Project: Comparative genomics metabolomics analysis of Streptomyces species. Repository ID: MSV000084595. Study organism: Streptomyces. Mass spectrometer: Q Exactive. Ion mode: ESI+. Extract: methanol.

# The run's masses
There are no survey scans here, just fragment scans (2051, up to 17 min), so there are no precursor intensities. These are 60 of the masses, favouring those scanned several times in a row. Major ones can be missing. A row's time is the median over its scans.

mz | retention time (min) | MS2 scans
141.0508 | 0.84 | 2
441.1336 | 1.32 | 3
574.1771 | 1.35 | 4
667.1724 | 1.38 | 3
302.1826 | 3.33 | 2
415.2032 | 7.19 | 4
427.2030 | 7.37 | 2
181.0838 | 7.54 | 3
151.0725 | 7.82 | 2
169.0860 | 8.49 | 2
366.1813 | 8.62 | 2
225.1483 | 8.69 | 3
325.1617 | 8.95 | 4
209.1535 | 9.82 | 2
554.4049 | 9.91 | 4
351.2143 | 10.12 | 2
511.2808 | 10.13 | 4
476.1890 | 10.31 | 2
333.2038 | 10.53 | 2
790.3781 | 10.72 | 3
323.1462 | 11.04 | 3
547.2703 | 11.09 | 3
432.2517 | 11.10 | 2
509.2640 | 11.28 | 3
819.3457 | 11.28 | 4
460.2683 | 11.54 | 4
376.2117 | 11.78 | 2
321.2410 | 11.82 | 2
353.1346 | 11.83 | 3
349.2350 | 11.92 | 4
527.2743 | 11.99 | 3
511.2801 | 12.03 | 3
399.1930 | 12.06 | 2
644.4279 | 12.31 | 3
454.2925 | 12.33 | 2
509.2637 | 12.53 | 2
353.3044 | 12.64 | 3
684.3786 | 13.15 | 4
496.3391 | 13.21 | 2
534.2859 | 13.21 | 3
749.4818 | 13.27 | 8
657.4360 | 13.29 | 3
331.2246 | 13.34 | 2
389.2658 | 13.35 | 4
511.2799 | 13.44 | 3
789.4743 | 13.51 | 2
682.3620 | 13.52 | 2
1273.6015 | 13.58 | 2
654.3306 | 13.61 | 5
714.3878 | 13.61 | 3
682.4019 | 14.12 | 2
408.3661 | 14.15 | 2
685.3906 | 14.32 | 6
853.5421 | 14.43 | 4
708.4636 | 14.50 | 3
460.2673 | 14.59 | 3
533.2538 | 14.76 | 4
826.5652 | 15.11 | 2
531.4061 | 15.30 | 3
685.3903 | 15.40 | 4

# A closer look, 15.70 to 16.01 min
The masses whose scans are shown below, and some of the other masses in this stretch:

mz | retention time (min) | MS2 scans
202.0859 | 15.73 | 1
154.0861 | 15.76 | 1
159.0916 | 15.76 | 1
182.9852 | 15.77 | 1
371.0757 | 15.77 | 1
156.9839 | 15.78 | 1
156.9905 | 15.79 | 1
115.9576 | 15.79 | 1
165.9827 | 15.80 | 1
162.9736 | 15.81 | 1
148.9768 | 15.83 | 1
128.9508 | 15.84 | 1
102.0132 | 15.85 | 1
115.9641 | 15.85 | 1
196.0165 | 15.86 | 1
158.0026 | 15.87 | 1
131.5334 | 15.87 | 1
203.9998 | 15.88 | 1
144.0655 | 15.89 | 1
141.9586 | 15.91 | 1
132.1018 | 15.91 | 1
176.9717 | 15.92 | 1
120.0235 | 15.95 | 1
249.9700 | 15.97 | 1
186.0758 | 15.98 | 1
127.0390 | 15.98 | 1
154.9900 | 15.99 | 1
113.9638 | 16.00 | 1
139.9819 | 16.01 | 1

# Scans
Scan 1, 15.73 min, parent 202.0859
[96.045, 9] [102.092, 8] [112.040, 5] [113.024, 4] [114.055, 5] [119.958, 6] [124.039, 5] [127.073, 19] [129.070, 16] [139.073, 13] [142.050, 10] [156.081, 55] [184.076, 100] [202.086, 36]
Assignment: Ion C12H12NO2+; neutral C12H11NO2, RDBE 8; structure open.
Fragment ions: 96.045 C5H6NO+ (C7H6O lost); 112.040 C5H6NO2+ (C7H6 lost); 114.055 C5H8NO2+ (C7H4 lost); 124.039 C6H6NO2+ (C6H6 lost); 129.070 C10H9+ (C2H3NO2 lost); 156.081 C11H10N+ (CH2O2 lost); 184.076 C12H10NO+ (H2O lost); 202.086 C12H12NO2+ (precursor)

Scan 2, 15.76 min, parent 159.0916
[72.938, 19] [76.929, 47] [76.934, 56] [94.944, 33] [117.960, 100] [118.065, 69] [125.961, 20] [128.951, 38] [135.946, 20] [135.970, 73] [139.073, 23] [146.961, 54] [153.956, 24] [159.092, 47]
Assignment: Best ion formula, uncertain: C10H11N2+. Some main peaks are unassigned, so the spectrum may be mixed.

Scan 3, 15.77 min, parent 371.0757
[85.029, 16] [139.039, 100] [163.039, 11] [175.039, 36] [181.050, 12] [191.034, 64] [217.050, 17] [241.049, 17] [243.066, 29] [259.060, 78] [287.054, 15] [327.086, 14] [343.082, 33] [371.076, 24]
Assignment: Best ion formula, uncertain: C19H15O8+. Estimated probability 0.88.
Fragment ions: 85.029 C4H5O2+; 139.039 C7H7O3+; 163.039 C9H7O3+; 175.039 C10H7O3+ (C9H8O5 lost); 181.050 C9H9O4+ (C10H6O4 lost); 191.034 C10H7O4+ (C9H8O4 lost); 217.050 C12H9O4+ (C7H6O4 lost); 243.066 C14H11O4+ (C5H4O4 lost); 259.060 C14H11O5+ (C5H4O3 lost); 343.082 C18H15O7+ (CO lost); 371.076 C19H15O8+ (precursor)

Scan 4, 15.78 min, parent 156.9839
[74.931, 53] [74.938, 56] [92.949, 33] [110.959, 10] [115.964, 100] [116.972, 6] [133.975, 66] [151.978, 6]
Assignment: Likely inorganic or metal-containing ion. Estimated probability 0.80.

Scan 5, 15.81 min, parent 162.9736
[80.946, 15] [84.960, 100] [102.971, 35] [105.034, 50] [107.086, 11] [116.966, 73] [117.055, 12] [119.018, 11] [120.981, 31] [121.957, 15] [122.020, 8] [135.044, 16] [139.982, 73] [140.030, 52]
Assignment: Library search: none. No formula scored well.

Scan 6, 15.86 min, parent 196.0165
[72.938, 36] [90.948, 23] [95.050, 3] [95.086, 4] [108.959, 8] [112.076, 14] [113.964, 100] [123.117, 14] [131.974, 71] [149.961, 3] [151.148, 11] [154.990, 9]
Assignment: Likely inorganic or metal-containing ion. Estimated probability 0.80.

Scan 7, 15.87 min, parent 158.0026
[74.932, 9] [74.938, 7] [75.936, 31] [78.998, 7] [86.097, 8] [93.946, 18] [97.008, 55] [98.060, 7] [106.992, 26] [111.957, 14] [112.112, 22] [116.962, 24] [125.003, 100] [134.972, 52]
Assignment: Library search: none. No formula scored well.

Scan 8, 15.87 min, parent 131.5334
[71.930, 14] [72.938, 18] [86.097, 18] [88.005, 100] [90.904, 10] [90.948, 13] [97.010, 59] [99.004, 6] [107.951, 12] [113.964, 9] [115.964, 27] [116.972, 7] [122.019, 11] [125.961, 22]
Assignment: Likely inorganic or metal-containing ion. A better scan would help confirm this. Estimated probability 0.78.

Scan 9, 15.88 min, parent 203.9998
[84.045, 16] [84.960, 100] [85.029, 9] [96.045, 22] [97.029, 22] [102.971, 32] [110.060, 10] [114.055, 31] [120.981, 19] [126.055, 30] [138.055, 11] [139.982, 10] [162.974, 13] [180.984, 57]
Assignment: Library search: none. No formula scored well.

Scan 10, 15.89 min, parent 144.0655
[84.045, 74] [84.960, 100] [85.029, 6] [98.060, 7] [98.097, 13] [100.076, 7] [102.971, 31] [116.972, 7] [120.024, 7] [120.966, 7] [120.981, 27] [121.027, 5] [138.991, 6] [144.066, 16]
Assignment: The ion is C6H10NO3+. This ion alone may not settle the call. Some main peaks are unassigned, so the spectrum may be mixed.

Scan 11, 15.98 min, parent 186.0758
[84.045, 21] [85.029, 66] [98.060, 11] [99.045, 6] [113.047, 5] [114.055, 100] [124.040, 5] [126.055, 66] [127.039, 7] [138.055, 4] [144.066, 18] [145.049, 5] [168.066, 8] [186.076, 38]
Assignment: The ion is C8H12NO4+. Estimated probability 1.00.
Fragment ions: 84.045 C4H6NO+ (C4H6O3 lost); 85.029 C4H5O2+ (C4H7NO2 lost); 98.060 C5H8NO+ (C3H4O3 lost); 99.045 C5H7O2+ (C3H5NO2 lost); 114.055 C5H8NO2+ (C3H4O2 lost); 124.040 C6H6NO2+ (C2H6O2 lost); 126.055 C6H8NO2+ (C2H4O2 lost); 127.039 C6H7O3+ (C2H5NO lost); 138.055 C7H8NO2+ (CH4O2 lost); 144.066 C6H10NO3+ (C2H2O lost); 145.049 C6H9O4+ (C2H3N lost); 168.066 C8H10NO3+ (H2O lost); 186.076 C8H12NO4+ (precursor)

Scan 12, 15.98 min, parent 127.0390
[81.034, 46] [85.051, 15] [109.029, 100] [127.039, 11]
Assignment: The ion is C6H7O3+. Estimated probability 1.00.
Fragment ions: 81.034 C5H5O+ (CH2O2 lost); 109.029 C6H5O2+ (H2O lost); 127.039 C6H7O3+ (precursor)

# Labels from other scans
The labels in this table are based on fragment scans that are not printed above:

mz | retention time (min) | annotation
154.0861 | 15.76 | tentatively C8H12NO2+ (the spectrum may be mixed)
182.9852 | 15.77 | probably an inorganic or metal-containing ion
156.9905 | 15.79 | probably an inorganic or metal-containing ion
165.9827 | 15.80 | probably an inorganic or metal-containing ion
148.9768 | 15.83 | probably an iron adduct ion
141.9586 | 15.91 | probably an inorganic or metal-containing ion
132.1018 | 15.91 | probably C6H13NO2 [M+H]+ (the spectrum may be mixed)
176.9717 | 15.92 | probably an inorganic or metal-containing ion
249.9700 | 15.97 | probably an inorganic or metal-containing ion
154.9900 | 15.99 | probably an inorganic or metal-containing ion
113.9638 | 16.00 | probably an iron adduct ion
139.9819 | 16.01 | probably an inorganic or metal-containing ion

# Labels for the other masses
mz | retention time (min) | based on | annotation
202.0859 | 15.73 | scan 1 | C12H12NO2+
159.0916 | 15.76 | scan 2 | tentatively C10H11N2+ (the spectrum may be mixed)
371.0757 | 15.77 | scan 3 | tentatively C19H15O8+
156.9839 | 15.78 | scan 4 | probably an inorganic or metal-containing ion
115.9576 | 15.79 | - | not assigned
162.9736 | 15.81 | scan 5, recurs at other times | not assigned (perhaps background, or a peak's tail)
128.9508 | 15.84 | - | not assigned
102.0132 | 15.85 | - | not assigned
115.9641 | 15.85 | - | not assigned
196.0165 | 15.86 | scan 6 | probably an inorganic or metal-containing ion
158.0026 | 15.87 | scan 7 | not assigned
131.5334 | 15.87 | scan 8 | probably an inorganic or metal-containing ion
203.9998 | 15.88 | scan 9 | not assigned
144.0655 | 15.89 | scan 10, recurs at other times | probably C6H10NO3+ (the spectrum may be mixed) (perhaps background, or a peak's tail)
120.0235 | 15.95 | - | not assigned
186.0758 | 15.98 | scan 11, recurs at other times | C8H12NO4+ (perhaps background, or a peak's tail)
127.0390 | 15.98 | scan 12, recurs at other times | C6H7O3+ (perhaps background, or a peak's tail)